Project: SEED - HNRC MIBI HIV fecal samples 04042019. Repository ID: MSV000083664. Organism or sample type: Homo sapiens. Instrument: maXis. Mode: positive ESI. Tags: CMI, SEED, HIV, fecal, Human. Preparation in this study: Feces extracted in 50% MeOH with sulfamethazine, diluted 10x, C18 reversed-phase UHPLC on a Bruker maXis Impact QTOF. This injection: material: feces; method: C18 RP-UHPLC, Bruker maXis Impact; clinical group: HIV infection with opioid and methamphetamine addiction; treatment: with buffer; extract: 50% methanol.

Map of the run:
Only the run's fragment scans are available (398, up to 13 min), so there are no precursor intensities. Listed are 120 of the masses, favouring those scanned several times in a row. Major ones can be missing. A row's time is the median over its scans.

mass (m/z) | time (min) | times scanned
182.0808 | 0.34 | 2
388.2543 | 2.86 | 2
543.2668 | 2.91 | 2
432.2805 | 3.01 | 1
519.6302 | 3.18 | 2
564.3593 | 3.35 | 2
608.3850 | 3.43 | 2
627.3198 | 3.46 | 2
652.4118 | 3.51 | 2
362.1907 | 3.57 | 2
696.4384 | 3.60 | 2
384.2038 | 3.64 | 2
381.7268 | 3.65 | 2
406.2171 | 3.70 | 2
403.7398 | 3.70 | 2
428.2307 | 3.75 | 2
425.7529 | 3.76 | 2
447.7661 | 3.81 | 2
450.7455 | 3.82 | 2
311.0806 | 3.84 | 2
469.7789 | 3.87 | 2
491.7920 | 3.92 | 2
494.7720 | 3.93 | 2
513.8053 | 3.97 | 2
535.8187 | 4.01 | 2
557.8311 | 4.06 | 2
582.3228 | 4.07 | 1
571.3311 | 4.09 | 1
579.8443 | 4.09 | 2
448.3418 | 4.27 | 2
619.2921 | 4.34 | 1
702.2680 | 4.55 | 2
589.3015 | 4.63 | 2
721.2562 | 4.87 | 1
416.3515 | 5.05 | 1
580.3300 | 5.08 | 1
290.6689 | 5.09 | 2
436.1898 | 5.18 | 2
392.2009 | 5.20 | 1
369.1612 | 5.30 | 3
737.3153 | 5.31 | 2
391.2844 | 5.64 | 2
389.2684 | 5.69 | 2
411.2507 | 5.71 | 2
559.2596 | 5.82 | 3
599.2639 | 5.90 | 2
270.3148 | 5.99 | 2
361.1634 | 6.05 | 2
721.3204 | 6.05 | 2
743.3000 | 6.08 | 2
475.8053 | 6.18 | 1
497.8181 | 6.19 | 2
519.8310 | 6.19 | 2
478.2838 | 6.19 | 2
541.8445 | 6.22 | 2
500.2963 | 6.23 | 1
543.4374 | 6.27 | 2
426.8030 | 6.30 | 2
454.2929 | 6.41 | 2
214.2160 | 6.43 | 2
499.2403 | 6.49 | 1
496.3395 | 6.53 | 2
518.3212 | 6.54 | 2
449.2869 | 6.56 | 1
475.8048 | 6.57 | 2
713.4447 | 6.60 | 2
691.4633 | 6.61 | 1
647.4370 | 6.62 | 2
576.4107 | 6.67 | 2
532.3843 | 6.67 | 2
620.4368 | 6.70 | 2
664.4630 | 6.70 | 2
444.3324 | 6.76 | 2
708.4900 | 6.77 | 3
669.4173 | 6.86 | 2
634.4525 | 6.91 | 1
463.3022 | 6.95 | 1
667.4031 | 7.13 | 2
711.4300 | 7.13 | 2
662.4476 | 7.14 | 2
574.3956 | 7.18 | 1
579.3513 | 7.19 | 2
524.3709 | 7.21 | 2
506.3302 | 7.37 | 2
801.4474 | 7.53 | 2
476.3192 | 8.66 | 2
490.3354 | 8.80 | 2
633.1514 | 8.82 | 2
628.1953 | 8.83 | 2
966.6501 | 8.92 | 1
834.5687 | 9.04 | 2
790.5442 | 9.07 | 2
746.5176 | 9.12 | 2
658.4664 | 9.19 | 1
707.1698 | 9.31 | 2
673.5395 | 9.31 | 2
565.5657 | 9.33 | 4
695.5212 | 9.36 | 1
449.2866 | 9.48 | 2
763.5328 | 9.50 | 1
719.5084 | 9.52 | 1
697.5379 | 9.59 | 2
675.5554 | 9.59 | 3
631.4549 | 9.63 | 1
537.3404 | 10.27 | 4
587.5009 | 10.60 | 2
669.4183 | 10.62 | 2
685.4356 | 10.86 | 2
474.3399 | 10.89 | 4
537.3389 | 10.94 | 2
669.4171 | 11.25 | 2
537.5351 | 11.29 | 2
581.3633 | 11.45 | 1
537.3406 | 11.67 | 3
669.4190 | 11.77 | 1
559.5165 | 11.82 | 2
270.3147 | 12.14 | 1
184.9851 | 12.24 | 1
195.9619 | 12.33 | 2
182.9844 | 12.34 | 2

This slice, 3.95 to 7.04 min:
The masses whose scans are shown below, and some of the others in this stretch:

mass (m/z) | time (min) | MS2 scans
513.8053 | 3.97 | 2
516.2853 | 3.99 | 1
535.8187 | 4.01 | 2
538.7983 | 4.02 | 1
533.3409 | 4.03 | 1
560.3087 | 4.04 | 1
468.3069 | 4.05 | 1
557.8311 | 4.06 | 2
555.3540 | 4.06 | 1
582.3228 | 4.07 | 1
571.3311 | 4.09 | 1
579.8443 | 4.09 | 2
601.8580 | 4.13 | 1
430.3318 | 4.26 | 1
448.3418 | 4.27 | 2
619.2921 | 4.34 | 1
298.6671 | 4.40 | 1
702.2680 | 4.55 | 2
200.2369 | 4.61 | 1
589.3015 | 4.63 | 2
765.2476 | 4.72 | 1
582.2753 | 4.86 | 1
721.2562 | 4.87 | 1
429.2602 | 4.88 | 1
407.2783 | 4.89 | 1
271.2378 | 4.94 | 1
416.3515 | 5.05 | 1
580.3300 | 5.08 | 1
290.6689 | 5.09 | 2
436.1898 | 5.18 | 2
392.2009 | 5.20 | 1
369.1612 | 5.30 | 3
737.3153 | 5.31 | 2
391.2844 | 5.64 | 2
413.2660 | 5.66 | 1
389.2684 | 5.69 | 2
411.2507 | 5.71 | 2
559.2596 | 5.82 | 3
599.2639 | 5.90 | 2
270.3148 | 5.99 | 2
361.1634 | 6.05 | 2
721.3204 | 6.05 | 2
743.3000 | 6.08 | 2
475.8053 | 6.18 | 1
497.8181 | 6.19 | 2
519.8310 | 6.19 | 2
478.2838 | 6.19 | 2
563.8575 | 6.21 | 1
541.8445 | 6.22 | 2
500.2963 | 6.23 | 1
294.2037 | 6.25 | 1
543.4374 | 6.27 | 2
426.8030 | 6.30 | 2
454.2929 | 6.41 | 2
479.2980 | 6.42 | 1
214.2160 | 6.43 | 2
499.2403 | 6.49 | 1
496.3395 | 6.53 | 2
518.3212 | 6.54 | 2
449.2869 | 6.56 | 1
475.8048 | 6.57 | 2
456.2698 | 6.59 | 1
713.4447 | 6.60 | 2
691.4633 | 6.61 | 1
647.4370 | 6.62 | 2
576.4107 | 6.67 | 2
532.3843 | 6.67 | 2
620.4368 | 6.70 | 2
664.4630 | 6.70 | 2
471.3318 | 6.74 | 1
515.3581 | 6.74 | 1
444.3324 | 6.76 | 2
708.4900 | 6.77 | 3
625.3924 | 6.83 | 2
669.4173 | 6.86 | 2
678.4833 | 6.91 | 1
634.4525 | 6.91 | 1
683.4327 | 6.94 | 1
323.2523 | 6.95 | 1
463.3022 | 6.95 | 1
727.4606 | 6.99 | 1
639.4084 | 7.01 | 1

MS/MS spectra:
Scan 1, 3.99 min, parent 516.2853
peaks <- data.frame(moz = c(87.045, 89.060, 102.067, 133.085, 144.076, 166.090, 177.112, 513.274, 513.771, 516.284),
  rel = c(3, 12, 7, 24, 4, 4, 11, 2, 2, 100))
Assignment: Fragments with one fitting formula: 144.076 C5H10N3O2+, 89.060 C4H9O2+. No confident formula. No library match.

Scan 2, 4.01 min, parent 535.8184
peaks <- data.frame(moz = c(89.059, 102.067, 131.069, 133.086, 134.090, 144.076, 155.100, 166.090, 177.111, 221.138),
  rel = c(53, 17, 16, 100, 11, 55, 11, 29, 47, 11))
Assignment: Fragments with one fitting formula: 144.076 C5H10N3O2+, 133.086 C6H13O3+, 89.059 C4H9O2+. No confident formula. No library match.

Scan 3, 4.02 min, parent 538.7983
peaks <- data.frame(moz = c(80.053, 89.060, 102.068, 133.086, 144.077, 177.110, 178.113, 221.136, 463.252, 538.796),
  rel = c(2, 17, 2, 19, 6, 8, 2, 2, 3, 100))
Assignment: Fragments with one fitting formula: 133.086 C6H13O3+, 89.060 C4H9O2+. No confident formula. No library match.

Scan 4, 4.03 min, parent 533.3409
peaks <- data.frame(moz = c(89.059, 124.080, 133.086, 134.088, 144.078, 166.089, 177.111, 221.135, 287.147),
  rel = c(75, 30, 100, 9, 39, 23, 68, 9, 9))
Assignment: Fragments with one fitting formula: 133.086 C6H13O3+, 89.059 C4H9O2+. No confident formula. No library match.

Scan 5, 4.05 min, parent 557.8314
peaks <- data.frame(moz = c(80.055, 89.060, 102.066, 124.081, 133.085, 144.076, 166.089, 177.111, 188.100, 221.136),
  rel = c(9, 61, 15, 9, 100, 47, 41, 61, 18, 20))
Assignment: Fragments with one fitting formula: 144.076 C5H10N3O2+, 89.060 C4H9O2+. No confident formula. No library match.

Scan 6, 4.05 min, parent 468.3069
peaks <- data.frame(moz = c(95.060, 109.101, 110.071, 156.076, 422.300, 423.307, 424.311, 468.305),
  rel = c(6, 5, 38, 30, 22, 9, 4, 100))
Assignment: Likely formula C24H41N3O6 ([M+H]+, ion C24H42N3O6+). Confidence 0.92.
Annotated peaks:
468.305 C24H42N3O6+ precursor
423.307 C23H41N3O4+•
422.300 C23H40N3O4+ loss of CH2O2
156.076 C6H10N3O2+
110.071 C5H8N3+
109.101 C8H13+
95.060 C5H7N2+

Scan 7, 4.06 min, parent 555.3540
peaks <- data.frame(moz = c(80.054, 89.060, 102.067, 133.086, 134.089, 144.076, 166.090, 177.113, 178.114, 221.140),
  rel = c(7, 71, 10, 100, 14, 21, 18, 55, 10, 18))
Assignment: Fragments with one fitting formula: 144.076 C5H10N3O2+, 133.086 C6H13O3+, 89.060 C4H9O2+. No confident formula. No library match.

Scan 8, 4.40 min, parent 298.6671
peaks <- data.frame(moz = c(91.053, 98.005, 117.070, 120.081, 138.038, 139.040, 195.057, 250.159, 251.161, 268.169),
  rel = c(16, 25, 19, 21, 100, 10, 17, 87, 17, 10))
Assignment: Fragments with one fitting formula: 91.053 C7H7+. No confident formula. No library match.

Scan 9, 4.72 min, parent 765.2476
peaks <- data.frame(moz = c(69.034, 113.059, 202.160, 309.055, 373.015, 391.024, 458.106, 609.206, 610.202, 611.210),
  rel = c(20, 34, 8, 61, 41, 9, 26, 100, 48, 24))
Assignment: Fragments with one fitting formula: 69.034 C4H5O+. No confident formula. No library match.

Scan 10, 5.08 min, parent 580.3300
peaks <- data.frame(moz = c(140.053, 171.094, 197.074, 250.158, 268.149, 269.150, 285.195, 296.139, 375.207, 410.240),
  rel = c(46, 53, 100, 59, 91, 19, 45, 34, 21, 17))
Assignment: Likely formula C32H45N5O3S ([M+H]+, ion C32H46N5O3S+). Confidence 0.94.
Possible structures for C32H45N5O3S [M+H]+ (probability):
CC(C)c1nc(CN(C)C(=O)NC(C(=O)NC(Cc2ccccc2)CC(O)C(N)Cc2ccccc2)C(C)C)cs1, p=0.60
other, p=0.40
Annotated peaks:
375.207 C24H27N2O2+
296.139 C17H18N3O2+
285.195 C18H25N2O+
268.149 C15H24O2S+•
197.074 C9H13N2OS+
171.094 C8H15N2S+
140.053 C7H10NS+

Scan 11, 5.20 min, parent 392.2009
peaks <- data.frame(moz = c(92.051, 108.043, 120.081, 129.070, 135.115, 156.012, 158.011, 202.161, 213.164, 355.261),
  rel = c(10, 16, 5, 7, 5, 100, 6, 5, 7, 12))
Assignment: Likely formula C20H29N3O3S ([M+H]+, ion C20H30N3O3S+). Confidence 0.96.
Possible structures for C20H29N3O3S [M+H]+ (probability):
CC(C)CN(CC(O)C(N)Cc1ccccc1)S(=O)(=O)c1ccc(N)cc1, p=0.58
other, p=0.42
Annotated peaks:
213.164 C16H21+
202.161 C11H24NS+
156.012 C6H6NO2S+
129.070 C10H9+
120.081 C8H10N+

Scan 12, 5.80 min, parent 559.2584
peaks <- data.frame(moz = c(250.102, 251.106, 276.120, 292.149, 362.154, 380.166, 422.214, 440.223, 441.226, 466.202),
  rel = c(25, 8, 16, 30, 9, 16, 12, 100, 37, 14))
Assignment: Likely formula C33H35FN2O5 ([M+H]+, ion C33H36FN2O5+). Confidence 0.99.
Annotated peaks:
380.166 C23H23FNO3+
292.149 C20H19FN+
250.102 C17H13FN+

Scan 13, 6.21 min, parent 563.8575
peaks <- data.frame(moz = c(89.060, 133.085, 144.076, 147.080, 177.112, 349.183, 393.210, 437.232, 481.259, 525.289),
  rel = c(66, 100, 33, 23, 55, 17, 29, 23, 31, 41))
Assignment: Fragments with one fitting formula: 144.076 C5H10N3O2+, 89.060 C4H9O2+. No confident formula. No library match.

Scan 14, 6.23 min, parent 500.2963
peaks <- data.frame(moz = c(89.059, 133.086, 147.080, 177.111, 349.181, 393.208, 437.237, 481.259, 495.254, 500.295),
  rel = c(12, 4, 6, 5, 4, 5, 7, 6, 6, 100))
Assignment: Fragments with one fitting formula: 133.086 C6H13O3+, 89.059 C4H9O2+. No confident formula. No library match.

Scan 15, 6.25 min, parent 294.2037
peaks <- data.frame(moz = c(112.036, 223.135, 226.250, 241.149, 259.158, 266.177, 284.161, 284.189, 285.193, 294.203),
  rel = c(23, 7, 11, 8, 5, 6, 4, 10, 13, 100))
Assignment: Tentatively N-Dodecanoyl-N-methylglycine, CCCCCCCCCCCC(=O)N(C)CC(=O)O or a related isomer (C15H29NO3, [M+Na]+).

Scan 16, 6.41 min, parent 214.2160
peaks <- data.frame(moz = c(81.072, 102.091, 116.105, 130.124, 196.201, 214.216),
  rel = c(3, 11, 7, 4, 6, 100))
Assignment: Likely formula C13H27NO ([M+H]+, ion C13H28NO+).

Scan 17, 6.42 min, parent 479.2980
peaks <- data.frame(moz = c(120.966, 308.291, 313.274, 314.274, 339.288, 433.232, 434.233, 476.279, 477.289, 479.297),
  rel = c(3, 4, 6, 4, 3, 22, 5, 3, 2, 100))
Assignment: Ion formula probably C25H44NaO7+. This ion alone may not settle the call.

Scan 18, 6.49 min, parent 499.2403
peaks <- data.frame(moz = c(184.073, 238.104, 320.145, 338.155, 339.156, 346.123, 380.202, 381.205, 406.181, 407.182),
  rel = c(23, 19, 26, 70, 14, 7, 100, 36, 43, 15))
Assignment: Likely CC(C)c1c(C(=O)Nc2ccccc2)c(-c2ccccc2)c(-c2ccc(F)cc2)n1CCCCC(=O)O (C31H31FN2O3, [M+H]+). Confidence 0.73. Class: Pyrroles.
Possible structures for C31H31FN2O3 [M+H]+ (probability):
CC(C)c1c(C(=O)Nc2ccccc2)c(-c2ccccc2)c(-c2ccc(F)cc2)n1CCCCC(=O)O, p=0.73
other, p=0.27
Annotated peaks:
406.181 C25H25FNO3+ loss of C6H7N
346.123 C22H17FNO2+
320.145 C21H19FNO+

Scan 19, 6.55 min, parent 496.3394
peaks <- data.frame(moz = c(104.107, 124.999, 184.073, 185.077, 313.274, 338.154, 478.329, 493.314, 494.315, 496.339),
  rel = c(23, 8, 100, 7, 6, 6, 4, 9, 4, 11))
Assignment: Fragments are those of a lysophosphatidylcholine. Mass fits LPC 16:0, C24H50NO7P, as [M+H]+.
Annotated peaks:
496.339 C24H51NO7P+ precursor
478.329 C24H49NO6P+ loss of H2O
313.274 C19H37O3+
184.073 C5H15NO4P+
124.999 C2H6O4P+
104.107 C5H14NO+

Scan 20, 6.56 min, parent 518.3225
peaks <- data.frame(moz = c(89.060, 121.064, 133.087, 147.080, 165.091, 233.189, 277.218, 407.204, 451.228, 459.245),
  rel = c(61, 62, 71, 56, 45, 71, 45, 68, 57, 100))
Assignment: Comes out with scan 19, and the two masses fit one molecule, C24H50NO7P, as [M+H]+ there and [M+Na]+ here. Probably LPC 16:0, C24H50NO7P, as [M+Na]+. This scan alone may not settle the call. Confidence 0.88.
Annotated peaks:
459.245 C21H41NaO7P+ loss of C3H9N
233.189 C16H25O+
165.091 C10H13O2+
147.080 C10H11O+
121.064 C8H9O+

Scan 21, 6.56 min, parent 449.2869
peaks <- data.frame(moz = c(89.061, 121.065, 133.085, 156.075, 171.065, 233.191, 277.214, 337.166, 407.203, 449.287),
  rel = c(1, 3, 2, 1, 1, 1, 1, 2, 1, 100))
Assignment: Tentatively CC(C)(C)CC(C)(C)c1ccc(OCCOCCOCCOCCOCCO)cc1 (C24H42O6, [M+Na]+). Confidence 0.59. Class: Benzene and substituted derivatives. This ion alone may not settle the call.
Annotated peaks:
449.287 C24H42NaO6+ precursor
171.065 C8H11O4+
121.065 C8H9O+

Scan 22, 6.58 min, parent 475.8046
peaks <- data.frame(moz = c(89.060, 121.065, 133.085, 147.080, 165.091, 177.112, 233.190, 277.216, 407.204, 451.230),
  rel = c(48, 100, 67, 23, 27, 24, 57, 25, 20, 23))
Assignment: Fragments with one fitting formula: 121.065 C8H9O+, 89.060 C4H9O2+. No confident formula. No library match.

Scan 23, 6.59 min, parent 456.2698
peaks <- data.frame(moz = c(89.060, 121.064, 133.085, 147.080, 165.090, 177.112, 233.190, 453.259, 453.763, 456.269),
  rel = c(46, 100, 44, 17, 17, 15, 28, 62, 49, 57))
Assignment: Fragments with one fitting formula: 121.064 C8H9O+, 89.060 C4H9O2+. No confident formula. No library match.

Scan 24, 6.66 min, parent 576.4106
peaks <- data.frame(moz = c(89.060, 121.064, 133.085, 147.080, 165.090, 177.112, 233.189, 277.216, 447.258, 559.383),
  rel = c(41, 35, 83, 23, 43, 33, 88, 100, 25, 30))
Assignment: Tentatively Anapoe-X-114, CC(C)(C)CC(C)(C)c1ccc(OCCOCCOCCOCCOCCOCCOCCOCCO)cc1 (C30H54O9, [M+NH4]+). Confidence 0.59.
Possible structures for C30H54O9 [M+NH4]+ (probability):
Anapoe-X-114, CC(C)(C)CC(C)(C)c1ccc(OCCOCCOCCOCCOCCOCCOCCOCCO)cc1, p=0.59
other, p=0.41
Annotated peaks:
559.383 C30H55O9+ loss of NH3
447.258 C22H39O9+
277.216 C18H29O2+
233.189 C16H25O+
177.112 C8H17O4+
165.090 C10H13O2+
147.080 C10H11O+
133.085 C6H13O3+
121.064 C8H9O+
89.060 C4H9O2+

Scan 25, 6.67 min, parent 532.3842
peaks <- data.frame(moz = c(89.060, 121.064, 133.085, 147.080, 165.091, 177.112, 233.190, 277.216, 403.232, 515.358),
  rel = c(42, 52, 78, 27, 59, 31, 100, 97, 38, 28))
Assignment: Likely CC(C)(C)CC(C)(C)c1ccc(OCCOCCOCCOCCOCCOCCOCCO)cc1 (C28H50O8, [M+NH4]+). Confidence 0.76. Class: Benzene and substituted derivatives.
Possible structures for C28H50O8 [M+NH4]+ (probability):
CC(C)(C)CC(C)(C)c1ccc(OCCOCCOCCOCCOCCOCCOCCO)cc1, p=0.76
other, p=0.24
Annotated peaks:
515.358 C28H51O8+ loss of NH3
403.232 C20H35O8+
277.216 C18H29O2+
233.190 C16H25O+
165.091 C10H13O2+
147.080 C10H11O+
121.064 C8H9O+

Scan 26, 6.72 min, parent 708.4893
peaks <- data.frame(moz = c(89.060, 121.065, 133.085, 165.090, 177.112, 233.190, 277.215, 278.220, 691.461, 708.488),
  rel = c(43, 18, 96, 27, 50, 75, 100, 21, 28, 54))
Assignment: Likely formula C36H66O12 ([M+NH4]+, ion C36H70NO12+). Confidence 0.88.
Possible structures for C36H66O12 [M+NH4]+ (probability):
Octoxynol-11, CC(C)(C)CC(C)(C)c1ccc(OCCOCCOCCOCCOCCOCCOCCOCCOCCOCCOCCO)cc1, p=0.41
CCCCCCCCc1ccc(OCCOCCOCCOCCOCCOCCOCCOCCOCCOCCOCCO)cc1, p=0.20
other, p=0.39
Annotated peaks:
708.488 C36H70NO12+ precursor
691.461 C36H67O12+ loss of NH3
277.215 C18H29O2+
233.190 C16H25O+
177.112 C8H17O4+
165.090 C10H13O2+
133.085 C6H13O3+
121.065 C8H9O+
89.060 C4H9O2+

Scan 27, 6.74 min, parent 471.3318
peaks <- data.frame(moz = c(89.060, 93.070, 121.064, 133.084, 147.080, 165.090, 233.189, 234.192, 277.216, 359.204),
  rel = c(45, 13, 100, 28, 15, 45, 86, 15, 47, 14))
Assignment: Tentatively CC(C)(C)CC(C)(C)c1ccc(OCCOCCOCCOCCOCCOCCO)cc1 (C26H46O7, [M+H]+). Confidence 0.62.
Possible structures for C26H46O7 [M+H]+ (probability):
CC(C)(C)CC(C)(C)c1ccc(OCCOCCOCCOCCOCCOCCO)cc1, p=0.62
other, p=0.38
Annotated peaks:
277.216 C18H29O2+
233.189 C16H25O+
165.090 C10H13O2+
147.080 C10H11O+
121.064 C8H9O+
93.070 C7H9+

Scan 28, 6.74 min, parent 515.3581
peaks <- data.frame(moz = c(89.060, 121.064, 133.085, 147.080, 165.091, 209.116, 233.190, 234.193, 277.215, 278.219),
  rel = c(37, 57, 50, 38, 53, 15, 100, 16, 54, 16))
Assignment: Appears at about the same time as scan 25, and the two masses fit one molecule, C28H50O8, as [M+NH4]+ there and [M+H]+ here. Tentatively CC(C)(C)CC(C)(C)c1ccc(OCCOCCOCCOCCOCCOCCOCCO)cc1 (C28H50O8, [M+H]+). Confidence 0.64.
Possible structures for C28H50O8 [M+H]+ (probability):
CC(C)(C)CC(C)(C)c1ccc(OCCOCCOCCOCCOCCOCCOCCO)cc1, p=0.64
CCCCCCCCc1ccc(OCCOCCOCCOCCOCCOCCOCCO)cc1, p=0.03
other, p=0.33
Annotated peaks:
277.215 C18H29O2+
233.190 C16H25O+
209.116 C12H17O3+
165.091 C10H13O2+
147.080 C10H11O+
121.064 C8H9O+

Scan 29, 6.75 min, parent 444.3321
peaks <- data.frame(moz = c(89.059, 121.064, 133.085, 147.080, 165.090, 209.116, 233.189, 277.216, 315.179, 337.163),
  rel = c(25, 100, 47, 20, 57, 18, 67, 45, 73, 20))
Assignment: Tentatively CC(C)(C)CC(C)(C)c1ccc(OCCOCCOCCOCCOCCO)cc1 (C24H42O6, [M+NH4]+). Confidence 0.68. Class: Benzene and substituted derivatives.
Possible structures for C24H42O6 [M+NH4]+ (probability):
CC(C)(C)CC(C)(C)c1ccc(OCCOCCOCCOCCOCCO)cc1, p=0.68
CCCCCC(C)(C)c1ccc(OCCOCCOCCOCCOCCO)cc1, p=0.04
other, p=0.28
Annotated peaks:
315.179 C16H27O6+
233.189 C16H25O+
209.116 C12H17O3+
165.090 C10H13O2+
147.080 C10H11O+
121.064 C8H9O+

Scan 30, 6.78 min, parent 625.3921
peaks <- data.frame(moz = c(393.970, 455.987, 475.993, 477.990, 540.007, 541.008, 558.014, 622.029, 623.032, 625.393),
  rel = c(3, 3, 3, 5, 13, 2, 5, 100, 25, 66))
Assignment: The ion is C32H58NaO10+. This ion alone may not settle the call. Much of the strong signal is not assigned to this ion.

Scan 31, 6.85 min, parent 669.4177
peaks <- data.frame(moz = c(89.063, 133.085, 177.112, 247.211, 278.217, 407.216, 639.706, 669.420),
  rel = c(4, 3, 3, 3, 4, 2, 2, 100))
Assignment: The ion is C34H62NaO11+. This ion alone may not settle the call.

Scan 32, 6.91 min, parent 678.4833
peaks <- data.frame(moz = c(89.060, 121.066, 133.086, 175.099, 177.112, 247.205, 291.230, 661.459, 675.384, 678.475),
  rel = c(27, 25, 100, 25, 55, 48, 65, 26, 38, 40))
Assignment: Fragments with one fitting formula: 133.086 C6H13O3+, 89.060 C4H9O2+. No confident formula. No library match.

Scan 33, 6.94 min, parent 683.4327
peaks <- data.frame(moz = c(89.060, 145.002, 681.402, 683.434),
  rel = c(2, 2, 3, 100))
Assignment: Ion formula probably C35H64NaO11+. This ion alone may not settle the call.

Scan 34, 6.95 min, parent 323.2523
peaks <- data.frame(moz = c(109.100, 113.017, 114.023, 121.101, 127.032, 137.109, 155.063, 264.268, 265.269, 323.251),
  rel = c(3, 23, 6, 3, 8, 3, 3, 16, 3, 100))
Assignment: Fragments with one fitting formula: 121.101 C9H13+, 109.100 C8H13+. Candidate ion formulas, none certain: C19H35N2S+, score 0.22. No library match.

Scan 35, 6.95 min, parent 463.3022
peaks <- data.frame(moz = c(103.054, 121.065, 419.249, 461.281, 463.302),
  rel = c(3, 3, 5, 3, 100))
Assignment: Ion formula probably C25H44NaO6+. This ion alone may not settle the call.

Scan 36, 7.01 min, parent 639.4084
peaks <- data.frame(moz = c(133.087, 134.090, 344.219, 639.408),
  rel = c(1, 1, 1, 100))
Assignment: Ion formula probably C35H59O10+. Confidence 0.51.

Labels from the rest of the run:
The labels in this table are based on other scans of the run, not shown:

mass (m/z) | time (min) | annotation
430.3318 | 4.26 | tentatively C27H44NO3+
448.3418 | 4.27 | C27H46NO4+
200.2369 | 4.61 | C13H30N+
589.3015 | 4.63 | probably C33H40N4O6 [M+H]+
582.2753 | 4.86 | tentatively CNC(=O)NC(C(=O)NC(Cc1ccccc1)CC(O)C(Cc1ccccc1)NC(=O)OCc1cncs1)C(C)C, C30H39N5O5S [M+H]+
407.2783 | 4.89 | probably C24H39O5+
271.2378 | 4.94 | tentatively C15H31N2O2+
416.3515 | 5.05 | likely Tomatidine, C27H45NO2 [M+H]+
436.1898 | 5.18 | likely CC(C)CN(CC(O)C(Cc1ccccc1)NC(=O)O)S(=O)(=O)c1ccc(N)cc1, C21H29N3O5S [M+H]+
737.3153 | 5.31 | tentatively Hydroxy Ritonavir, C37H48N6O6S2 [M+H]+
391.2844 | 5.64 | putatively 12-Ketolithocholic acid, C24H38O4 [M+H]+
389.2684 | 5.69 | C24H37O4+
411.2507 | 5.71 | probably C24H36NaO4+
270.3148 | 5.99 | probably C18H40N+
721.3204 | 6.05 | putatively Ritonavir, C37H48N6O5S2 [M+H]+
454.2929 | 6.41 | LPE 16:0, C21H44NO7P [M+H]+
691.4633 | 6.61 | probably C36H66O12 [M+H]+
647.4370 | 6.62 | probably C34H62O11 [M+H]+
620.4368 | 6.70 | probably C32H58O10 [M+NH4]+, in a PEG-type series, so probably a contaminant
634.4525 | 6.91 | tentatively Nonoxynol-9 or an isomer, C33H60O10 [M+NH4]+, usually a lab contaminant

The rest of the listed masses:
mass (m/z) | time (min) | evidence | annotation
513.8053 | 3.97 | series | likely an ethoxylated polymer, in a series 44.026 Da apart in neutral mass
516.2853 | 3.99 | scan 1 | not assigned
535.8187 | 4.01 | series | likely an ethoxylated polymer, in a series 44.026 Da apart in neutral mass
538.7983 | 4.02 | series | likely an ethoxylated polymer, in a series 44.026 Da apart in neutral mass
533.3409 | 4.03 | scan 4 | not assigned
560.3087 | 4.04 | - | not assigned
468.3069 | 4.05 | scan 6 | probably C24H41N3O6 [M+H]+
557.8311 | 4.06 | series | likely an ethoxylated polymer, in a series 44.026 Da apart in neutral mass
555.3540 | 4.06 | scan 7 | not assigned
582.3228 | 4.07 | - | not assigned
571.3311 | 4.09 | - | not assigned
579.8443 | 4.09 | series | likely an ethoxylated polymer, in a series 44.026 Da apart in neutral mass
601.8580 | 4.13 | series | likely an ethoxylated polymer, in a series 44.026 Da apart in neutral mass
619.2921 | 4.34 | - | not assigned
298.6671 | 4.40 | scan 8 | not assigned
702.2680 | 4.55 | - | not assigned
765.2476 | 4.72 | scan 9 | not assigned
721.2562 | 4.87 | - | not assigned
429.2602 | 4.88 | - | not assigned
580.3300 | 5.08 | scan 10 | probably C32H45N5O3S [M+H]+
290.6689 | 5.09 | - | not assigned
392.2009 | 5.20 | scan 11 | probably C20H29N3O3S [M+H]+
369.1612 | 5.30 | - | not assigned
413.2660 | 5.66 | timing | probably [M+Na]+ of the molecule that gives 391.2844 (putatively 12-Ketolithocholic acid)
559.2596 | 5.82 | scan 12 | probably C33H35FN2O5 [M+H]+
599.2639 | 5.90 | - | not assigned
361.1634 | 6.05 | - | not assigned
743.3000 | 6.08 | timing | probably [M+Na]+ of the molecule that gives 721.3204 (putatively Ritonavir)
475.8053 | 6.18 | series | likely an ethoxylated polymer, in a series 44.026 Da apart in neutral mass
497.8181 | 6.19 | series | likely an ethoxylated polymer, in a series 44.026 Da apart in neutral mass
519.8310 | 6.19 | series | likely an ethoxylated polymer, in a series 44.026 Da apart in neutral mass
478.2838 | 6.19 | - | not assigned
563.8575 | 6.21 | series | likely an ethoxylated polymer, in a series 44.026 Da apart in neutral mass
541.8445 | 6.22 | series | likely an ethoxylated polymer, in a series 44.026 Da apart in neutral mass
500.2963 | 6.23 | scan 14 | not assigned
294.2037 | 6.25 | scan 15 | tentatively N-Dodecanoyl-N-methylglycine or an isomer, C15H29NO3 [M+Na]+, usually a lab contaminant
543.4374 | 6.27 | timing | probably [2M+H]+ of the molecule that gives 294.2037 (tentatively N-Dodecanoyl-N-methylglycine or an isomer), usually a lab contaminant
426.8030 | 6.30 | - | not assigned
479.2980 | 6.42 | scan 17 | tentatively C25H44NaO7+
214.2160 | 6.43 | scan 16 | probably C13H27NO [M+H]+
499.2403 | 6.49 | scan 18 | likely CC(C)c1c(C(=O)Nc2ccccc2)c(-c2ccccc2)c(-c2ccc(F)cc2)n1CCCCC(=O)O, C31H31FN2O3 [M+H]+
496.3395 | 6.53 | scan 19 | LPC 16:0, C24H50NO7P [M+H]+
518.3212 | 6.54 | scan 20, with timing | probably [M+Na]+ of the molecule that gives 496.3395 (LPC 16:0)
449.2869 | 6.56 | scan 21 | tentatively CC(C)(C)CC(C)(C)c1ccc(OCCOCCOCCOCCOCCO)cc1, C24H42O6 [M+Na]+, usually a lab contaminant
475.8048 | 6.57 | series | likely an ethoxylated polymer, in a series 44.026 Da apart in neutral mass
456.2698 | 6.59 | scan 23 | not assigned
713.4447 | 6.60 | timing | probably [M+Na]+ of the molecule that gives 691.4633 (C36H66O12)
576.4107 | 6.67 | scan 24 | tentatively Anapoe-X-114, C30H54O9 [M+NH4]+, usually a lab contaminant
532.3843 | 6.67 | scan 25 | likely CC(C)(C)CC(C)(C)c1ccc(OCCOCCOCCOCCOCCOCCOCCO)cc1, C28H50O8 [M+NH4]+, usually a lab contaminant
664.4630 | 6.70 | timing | probably [M+NH4]+ of the molecule that gives 647.4370 (C34H62O11)
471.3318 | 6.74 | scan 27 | tentatively CC(C)(C)CC(C)(C)c1ccc(OCCOCCOCCOCCOCCOCCO)cc1, C26H46O7 [M+H]+, usually a lab contaminant
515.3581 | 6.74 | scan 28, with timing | probably [M+H]+ of the molecule that gives 532.3843 (C28H50O8), usually a lab contaminant
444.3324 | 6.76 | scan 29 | tentatively CC(C)(C)CC(C)(C)c1ccc(OCCOCCOCCOCCOCCO)cc1, C24H42O6 [M+NH4]+, usually a lab contaminant
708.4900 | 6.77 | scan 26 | probably C36H66O12 [M+NH4]+, in a PEG-type series, so probably a contaminant
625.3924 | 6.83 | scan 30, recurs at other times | probably C32H58NaO10+ (the spectrum may be mixed) (perhaps background, or a peak's tail)
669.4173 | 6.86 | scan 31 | probably C34H62NaO11+
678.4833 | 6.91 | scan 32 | not assigned
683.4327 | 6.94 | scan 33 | tentatively C35H64NaO11+
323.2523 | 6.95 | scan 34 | not assigned
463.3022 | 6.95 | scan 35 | tentatively C25H44NaO6+
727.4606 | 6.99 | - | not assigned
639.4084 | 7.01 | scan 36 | tentatively C35H59O10+

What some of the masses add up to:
- At 5.64 min, 2 masses probably come from one molecule, putatively 12-Ketolithocholic acid (C24H38O4): 391.2844 [M+H]+ and 413.2660 [M+Na]+.
- At 6.05 min, 2 masses probably come from one molecule, putatively Ritonavir (C37H48N6O5S2): 721.3204 [M+H]+ and 743.3000 [M+Na]+.
- At 6.25 min, 2 masses probably come from one molecule, tentatively N-Dodecanoyl-N-methylglycine or an isomer (C15H29NO3), usually a lab contaminant: 294.2037 [M+Na]+ and 543.4374 [2M+H]+.
- At 6.53 min, 2 masses probably come from one molecule, LPC 16:0 (C24H50NO7P): 496.3395 [M+H]+ and 518.3212 [M+Na]+.
- At 6.61 min, 2 masses probably come from one molecule, C36H66O12: 691.4633 [M+H]+ and 713.4447 [M+Na]+.
- At 6.62 min, 2 masses probably come from one molecule, C34H62O11: 647.4370 [M+H]+ and 664.4630 [M+NH4]+.
- At 6.67 min, 2 masses probably come from one molecule, likely CC(C)(C)CC(C)(C)c1ccc(OCCOCCOCCOCCOCCOCCOCCO)cc1 (C28H50O8), usually a lab contaminant: 532.3843 [M+NH4]+ and 515.3581 [M+H]+.